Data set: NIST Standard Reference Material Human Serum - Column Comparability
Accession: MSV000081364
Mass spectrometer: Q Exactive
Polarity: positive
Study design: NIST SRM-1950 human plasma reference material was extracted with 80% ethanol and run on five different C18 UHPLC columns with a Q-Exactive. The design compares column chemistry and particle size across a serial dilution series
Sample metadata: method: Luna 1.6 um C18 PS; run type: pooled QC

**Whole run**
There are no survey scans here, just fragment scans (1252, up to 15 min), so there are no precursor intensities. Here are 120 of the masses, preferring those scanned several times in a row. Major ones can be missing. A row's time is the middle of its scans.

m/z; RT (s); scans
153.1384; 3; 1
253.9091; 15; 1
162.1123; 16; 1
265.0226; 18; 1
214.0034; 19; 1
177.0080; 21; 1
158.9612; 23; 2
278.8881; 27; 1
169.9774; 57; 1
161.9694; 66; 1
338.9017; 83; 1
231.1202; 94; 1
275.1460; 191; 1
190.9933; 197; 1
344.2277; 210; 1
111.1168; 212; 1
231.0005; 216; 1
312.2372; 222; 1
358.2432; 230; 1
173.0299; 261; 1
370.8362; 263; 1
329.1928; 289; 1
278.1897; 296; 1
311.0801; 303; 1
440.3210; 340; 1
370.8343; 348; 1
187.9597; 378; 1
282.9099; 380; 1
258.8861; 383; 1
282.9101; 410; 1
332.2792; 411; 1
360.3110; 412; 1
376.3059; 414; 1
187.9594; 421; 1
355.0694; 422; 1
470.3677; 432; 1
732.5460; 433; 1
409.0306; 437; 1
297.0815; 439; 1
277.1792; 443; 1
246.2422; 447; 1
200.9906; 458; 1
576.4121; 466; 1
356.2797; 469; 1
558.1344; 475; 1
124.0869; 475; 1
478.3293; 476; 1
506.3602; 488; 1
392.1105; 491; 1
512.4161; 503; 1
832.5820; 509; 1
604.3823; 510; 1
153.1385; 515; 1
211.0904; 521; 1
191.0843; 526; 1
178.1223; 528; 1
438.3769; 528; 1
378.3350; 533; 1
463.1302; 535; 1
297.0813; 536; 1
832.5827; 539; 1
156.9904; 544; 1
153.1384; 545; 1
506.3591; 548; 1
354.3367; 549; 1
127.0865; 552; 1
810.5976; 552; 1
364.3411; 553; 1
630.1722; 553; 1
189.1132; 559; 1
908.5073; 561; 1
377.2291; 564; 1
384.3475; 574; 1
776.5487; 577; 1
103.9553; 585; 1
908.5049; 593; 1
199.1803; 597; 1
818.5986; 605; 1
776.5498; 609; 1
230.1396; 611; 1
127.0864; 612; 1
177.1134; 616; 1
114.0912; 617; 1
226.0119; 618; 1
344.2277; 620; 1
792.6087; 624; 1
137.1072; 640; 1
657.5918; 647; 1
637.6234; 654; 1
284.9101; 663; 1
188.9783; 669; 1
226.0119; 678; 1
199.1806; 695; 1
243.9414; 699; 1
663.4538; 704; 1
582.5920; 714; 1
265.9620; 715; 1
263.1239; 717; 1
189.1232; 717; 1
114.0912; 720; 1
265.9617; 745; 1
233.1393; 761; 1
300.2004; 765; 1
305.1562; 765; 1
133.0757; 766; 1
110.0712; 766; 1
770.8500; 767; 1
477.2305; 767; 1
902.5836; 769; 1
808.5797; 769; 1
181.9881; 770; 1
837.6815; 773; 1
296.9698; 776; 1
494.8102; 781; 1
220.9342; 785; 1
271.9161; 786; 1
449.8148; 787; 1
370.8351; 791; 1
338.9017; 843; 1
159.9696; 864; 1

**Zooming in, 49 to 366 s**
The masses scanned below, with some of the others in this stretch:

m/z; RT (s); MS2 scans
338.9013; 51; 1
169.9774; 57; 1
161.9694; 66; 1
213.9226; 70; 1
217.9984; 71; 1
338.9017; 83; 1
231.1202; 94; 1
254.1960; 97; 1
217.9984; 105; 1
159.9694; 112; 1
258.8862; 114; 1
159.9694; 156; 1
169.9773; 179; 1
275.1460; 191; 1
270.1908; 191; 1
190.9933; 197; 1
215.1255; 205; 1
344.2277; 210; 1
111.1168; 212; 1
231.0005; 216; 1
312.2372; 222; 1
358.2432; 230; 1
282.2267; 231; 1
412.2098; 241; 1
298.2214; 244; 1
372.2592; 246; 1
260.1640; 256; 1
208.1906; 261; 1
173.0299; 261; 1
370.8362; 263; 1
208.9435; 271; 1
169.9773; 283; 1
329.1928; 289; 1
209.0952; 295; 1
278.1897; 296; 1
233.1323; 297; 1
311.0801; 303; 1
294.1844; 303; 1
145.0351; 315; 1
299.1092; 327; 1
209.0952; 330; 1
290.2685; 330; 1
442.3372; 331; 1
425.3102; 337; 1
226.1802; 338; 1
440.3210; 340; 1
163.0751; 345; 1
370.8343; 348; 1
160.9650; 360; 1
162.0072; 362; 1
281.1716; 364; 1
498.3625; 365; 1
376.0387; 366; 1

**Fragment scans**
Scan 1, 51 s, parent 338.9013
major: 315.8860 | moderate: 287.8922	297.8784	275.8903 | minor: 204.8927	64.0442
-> Reads as inorganic or metal-containing ion. (p = 0.80)

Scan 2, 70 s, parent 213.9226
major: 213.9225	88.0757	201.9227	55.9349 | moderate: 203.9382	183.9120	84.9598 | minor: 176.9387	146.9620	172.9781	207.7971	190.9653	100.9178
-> Reads as inorganic or metal-containing ion. (p = 0.80)

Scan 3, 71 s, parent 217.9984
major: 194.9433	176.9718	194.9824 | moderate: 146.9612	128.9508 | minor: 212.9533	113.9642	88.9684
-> Reads as inorganic or metal-containing ion. (p = 0.80)

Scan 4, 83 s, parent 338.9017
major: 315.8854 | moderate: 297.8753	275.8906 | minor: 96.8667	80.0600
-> Reads as inorganic or metal-containing ion. (p = 0.80)

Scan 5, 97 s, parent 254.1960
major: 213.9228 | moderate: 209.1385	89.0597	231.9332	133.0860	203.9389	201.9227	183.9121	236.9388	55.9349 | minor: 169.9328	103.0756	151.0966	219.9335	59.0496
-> Tentative composition C11H28NO5+. Much of the strong signal is not assigned to this ion.

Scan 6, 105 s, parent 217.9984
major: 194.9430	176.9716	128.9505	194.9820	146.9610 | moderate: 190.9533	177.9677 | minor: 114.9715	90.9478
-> Reads as inorganic or metal-containing ion. (p = 0.80)

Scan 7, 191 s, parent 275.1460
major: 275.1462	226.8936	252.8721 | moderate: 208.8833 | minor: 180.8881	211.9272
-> Composition C11H24NaO6+; not identified further. This ion alone may not settle the call. Much of the strong signal is not assigned to this ion.

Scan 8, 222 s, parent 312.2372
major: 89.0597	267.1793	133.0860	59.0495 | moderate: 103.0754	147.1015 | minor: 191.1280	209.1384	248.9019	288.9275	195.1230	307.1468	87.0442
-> Tentative composition C14H34NO6+. This spectrum alone may not be enough to confirm it. (p = 0.74).
Assigned peaks:
  m/z 267.1793 C12H27O6+ (C2H7N lost)
  m/z 209.1384 C9H21O5+
  m/z 195.1230 C8H19O5+
  m/z 147.1015 C7H15O3+
  m/z 133.0860 C6H13O3+
  m/z 103.0754 C5H11O2+
  m/z 89.0597 C4H9O2+
  m/z 87.0442 C4H7O2+
  m/z 59.0495 C3H7O+

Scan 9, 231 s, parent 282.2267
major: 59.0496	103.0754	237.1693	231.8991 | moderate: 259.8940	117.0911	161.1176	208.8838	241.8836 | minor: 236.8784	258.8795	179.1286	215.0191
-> Tentative composition C13H32NO5+. (p = 0.70). Likely class: Organooxygen compounds.
Assigned peaks:
  m/z 237.1693 C11H25O5+ (C2H7N lost)
  m/z 179.1286 C8H19O4+
  m/z 117.0911 C6H13O2+
  m/z 103.0754 C5H11O2+
  m/z 59.0496 C3H7O+

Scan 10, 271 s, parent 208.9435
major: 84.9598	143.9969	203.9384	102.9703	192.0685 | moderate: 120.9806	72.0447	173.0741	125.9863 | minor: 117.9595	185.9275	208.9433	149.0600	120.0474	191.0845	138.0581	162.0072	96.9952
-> Reads as inorganic or metal-containing ion. A better scan would help confirm this. (p = 0.77)

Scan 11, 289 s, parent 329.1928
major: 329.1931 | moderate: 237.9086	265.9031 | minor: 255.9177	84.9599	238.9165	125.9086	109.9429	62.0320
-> Composition C15H30NaO6+; not identified further. This ion alone may not settle the call.

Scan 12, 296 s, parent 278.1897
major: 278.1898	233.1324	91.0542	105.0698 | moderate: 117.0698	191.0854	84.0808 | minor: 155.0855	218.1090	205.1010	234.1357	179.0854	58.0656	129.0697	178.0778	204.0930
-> [M+H]+ of Amitriptyline (C20H23N); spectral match. CN(C)CCC=C1c2ccccc2CCc2ccccc21.
Assigned peaks:
  m/z 278.1898 precursor
  m/z 233.1324 C18H17+ (C2H7N lost)
  m/z 218.1090 C17H14+•
  m/z 205.1010 C16H13+ (piece *C=C1c2ccccc2CCc2ccccc21)
  m/z 191.0854 C15H11+ (C5H13N lost)
  m/z 179.0854 C14H11+ (C6H13N lost)
  m/z 155.0855 C12H11+
  m/z 129.0697 C10H9+
  m/z 117.0698 C9H9+
  m/z 105.0698 C8H9+
  m/z 91.0542 C7H7+ benzyl/tropylium
  m/z 84.0808 C5H10N+
  m/z 58.0656 C3H8N+ dimethyliminium

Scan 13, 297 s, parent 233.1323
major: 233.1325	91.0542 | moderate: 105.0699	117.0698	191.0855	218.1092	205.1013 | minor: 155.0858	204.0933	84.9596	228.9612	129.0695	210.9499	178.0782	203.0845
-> Composition C18H17+; not identified further. (p = 1.00).
Assigned peaks:
  m/z 233.1325 precursor
  m/z 218.1092 C17H14+•
  m/z 205.1013 C16H13+ (C2H4 lost)
  m/z 204.0933 C16H12+•
  m/z 203.0845 C16H11+ (C2H6 lost)
  m/z 191.0855 C15H11+ (C3H6 lost)
  m/z 155.0858 C12H11+ (C6H6 lost)
  m/z 129.0695 C10H9+
  m/z 117.0698 C9H9+
  m/z 105.0699 C8H9+
  m/z 91.0542 C7H7+

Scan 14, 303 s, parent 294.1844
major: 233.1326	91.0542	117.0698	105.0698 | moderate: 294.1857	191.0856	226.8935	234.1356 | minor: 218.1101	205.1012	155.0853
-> Composition C20H24NO+; not identified further. (p = 1.00). Likely class: Dibenzocycloheptenes.
Assigned peaks:
  m/z 294.1857 precursor
  m/z 233.1326 C18H17+ (C2H7NO lost)
  m/z 205.1012 C16H13+ (C4H11NO lost)
  m/z 191.0856 C15H11+
  m/z 155.0853 C12H11+
  m/z 117.0698 C9H9+
  m/z 105.0698 C8H9+
  m/z 91.0542 C7H7+

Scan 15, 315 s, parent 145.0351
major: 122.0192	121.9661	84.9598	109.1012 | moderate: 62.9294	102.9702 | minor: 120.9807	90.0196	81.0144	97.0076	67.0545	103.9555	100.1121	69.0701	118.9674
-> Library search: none. No confident formula.

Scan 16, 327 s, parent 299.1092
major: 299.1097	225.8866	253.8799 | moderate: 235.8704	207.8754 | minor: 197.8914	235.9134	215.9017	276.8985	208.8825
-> Tentative composition C12H20NaO7+. This ion alone may not settle the call. Much of the strong signal is not assigned to this ion.

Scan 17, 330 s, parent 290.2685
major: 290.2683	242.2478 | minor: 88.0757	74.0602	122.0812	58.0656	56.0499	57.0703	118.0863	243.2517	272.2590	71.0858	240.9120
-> Likely formula C16H35NO3 ([M+H]+, ion C16H36NO3+). (p = 0.90).
Assigned peaks:
  m/z 290.2683 precursor
  m/z 272.2590 C16H34NO2+ (H2O lost)
  m/z 242.2478 C15H32NO+ (CH4O2 lost)
  m/z 122.0812 C4H12NO3+
  m/z 118.0863 C5H12NO2+
  m/z 88.0757 C4H10NO+
  m/z 74.0602 C3H8NO+
  m/z 71.0858 C5H11+
  m/z 58.0656 C3H8N+
  m/z 57.0703 C4H9+
  m/z 56.0499 C3H6N+
Possible structures for C16H35NO3 [M+H]+ (probability):
  N,N-bis(2-hydroxyethyl)dodecan-1-amine oxide, CCCCCCCCCCCC[N+]([O-])(CCO)CCO (0.49)
  something else (0.51)

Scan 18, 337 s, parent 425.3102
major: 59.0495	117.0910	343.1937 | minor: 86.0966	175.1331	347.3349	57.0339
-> C21H44O8, seen as [M+H]+; assigned to PPG (7), CC(O)COC(C)COC(C)COC(C)COC(C)COC(C)COC(C)CO. (p = 0.94).
Assigned peaks:
  m/z 175.1331 C9H19O3+
  m/z 117.0910 C6H13O2+
  m/z 59.0495 C3H7O+
  m/z 57.0339 C3H5O+
Possible structures for C21H44O8 [M+H]+ (probability):
  PPG (7), CC(O)COC(C)COC(C)COC(C)COC(C)COC(C)COC(C)CO (0.94)
  something else (0.06)

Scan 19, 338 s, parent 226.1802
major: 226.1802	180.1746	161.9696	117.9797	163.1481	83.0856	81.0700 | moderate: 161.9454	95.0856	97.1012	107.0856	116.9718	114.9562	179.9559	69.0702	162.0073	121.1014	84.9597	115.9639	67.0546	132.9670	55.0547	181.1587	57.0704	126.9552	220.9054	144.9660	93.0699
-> Composition C13H24NO2+; not identified further. (p = 1.00).
Assigned peaks:
  m/z 226.1802 precursor
  m/z 181.1587 C12H21O+ (CH3NO lost)
  m/z 180.1746 C12H22N+ (CH2O2 lost)
  m/z 163.1481 C12H19+ (CH5NO2 lost)
  m/z 121.1014 C9H13+
  m/z 107.0856 C8H11+
  m/z 97.1012 C7H13+
  m/z 95.0856 C7H11+
  m/z 93.0699 C7H9+
  m/z 83.0856 C6H11+
  m/z 81.0700 C6H9+
  m/z 69.0702 C5H9+
  m/z 67.0546 C5H7+
  m/z 57.0704 C4H9+
  m/z 55.0547 C4H7+
Possible structures (probability):
  13-amino-13-oxotridecanoic acid, NC(=O)CCCCCCCCCCCC(=O)O as [M+H-H2O]+ (in silico) (0.09)
  azacyclotetradecane-2,14-dione, O=C1CCCCCCCCCCCC(=O)N1 as [M+H]+ (0.05)
  something else (0.86)

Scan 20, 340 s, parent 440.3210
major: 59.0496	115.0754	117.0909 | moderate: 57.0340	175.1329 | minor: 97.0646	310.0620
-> Likely formula C21H42O8 ([M+NH4]+, ion C21H46NO8+). (p = 1.00). Likely class: Organooxygen compounds.
Assigned peaks:
  m/z 175.1329 C9H19O3+
  m/z 117.0909 C6H13O2+
  m/z 115.0754 C6H11O2+
  m/z 97.0646 C6H9O+
  m/z 59.0496 C3H7O+
  m/z 57.0340 C3H5O+
Possible structures for C21H42O8 [M+NH4]+ (probability):
  CC(O)COC(C)COC(C)COC(C)COC(C)COC(C)COCC1CO1 (in silico) (0.10)
  CC(=O)COC(C)COC(C)COC(C)COC(C)COC(C)COC(C)CO (in silico) (0.03)
  something else (0.87)

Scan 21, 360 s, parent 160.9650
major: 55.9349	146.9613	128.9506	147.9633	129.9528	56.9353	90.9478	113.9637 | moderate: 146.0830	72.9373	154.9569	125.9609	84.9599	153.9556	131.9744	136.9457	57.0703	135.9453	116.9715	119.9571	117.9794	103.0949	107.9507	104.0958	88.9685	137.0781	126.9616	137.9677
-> Reads as inorganic or metal-containing ion. (p = 0.80)

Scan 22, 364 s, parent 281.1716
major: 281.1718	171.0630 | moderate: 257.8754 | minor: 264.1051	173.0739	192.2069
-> Tentative composition C14H26NaO4+. (p = 0.73).
Assigned peaks:
  m/z 281.1718 precursor
  m/z 171.0630 C6H12NaO4+

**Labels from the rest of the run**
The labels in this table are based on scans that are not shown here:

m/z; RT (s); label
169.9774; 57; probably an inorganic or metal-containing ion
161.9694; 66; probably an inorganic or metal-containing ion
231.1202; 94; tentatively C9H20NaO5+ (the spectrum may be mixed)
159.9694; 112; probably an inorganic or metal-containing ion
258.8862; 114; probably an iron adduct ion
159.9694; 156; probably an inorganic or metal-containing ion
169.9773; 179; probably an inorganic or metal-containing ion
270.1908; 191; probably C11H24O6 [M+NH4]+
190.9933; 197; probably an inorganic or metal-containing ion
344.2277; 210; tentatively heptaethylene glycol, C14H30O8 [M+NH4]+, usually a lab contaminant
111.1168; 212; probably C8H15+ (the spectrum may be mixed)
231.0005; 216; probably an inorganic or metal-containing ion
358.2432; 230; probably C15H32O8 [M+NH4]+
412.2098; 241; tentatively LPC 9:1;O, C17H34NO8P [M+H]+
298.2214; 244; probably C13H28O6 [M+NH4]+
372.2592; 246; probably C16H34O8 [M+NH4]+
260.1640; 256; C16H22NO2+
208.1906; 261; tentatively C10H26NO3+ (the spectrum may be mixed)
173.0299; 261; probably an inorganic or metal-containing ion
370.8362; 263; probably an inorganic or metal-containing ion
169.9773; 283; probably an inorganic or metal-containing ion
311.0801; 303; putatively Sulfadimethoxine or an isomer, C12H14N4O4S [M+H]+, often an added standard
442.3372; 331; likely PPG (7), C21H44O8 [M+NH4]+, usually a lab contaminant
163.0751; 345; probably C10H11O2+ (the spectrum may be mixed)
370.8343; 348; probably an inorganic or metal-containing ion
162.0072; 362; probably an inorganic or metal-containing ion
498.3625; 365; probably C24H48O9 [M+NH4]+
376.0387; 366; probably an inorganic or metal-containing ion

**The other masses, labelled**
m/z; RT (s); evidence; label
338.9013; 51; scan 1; probably an inorganic or metal-containing ion
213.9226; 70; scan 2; probably an inorganic or metal-containing ion
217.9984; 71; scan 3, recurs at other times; probably an inorganic or metal-containing ion (perhaps background, or a peak's tail)
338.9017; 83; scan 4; probably an inorganic or metal-containing ion
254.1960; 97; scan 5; tentatively C11H28NO5+ (the spectrum may be mixed)
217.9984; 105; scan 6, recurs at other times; probably an inorganic or metal-containing ion (perhaps background, or a peak's tail)
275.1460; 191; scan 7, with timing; probably [M+Na]+ of the molecule that gives 270.1908 (C11H24O6)
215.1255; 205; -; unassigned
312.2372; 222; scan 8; tentatively C14H34NO6+
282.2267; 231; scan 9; tentatively C13H32NO5+
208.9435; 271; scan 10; probably an inorganic or metal-containing ion
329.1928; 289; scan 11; probably C15H30NaO6+
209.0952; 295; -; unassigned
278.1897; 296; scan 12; putatively Amitriptyline, C20H23N [M+H]+
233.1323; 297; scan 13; C18H17+
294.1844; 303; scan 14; C20H24NO+
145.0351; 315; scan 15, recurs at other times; unassigned (perhaps background, or a peak's tail)
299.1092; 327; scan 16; tentatively C12H20NaO7+ (the spectrum may be mixed)
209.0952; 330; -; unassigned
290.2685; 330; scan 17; probably C16H35NO3 [M+H]+
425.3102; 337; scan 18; PPG (7), C21H44O8 [M+H]+, usually a lab contaminant
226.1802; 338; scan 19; C13H24NO2+
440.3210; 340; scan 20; probably C21H42O8 [M+NH4]+
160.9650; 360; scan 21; probably an inorganic or metal-containing ion
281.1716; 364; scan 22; tentatively C14H26NaO4+

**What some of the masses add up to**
- At 191 s, 2 masses probably come from one molecule, C11H24O6: 270.1908 [M+NH4]+ and 275.1460 [M+Na]+.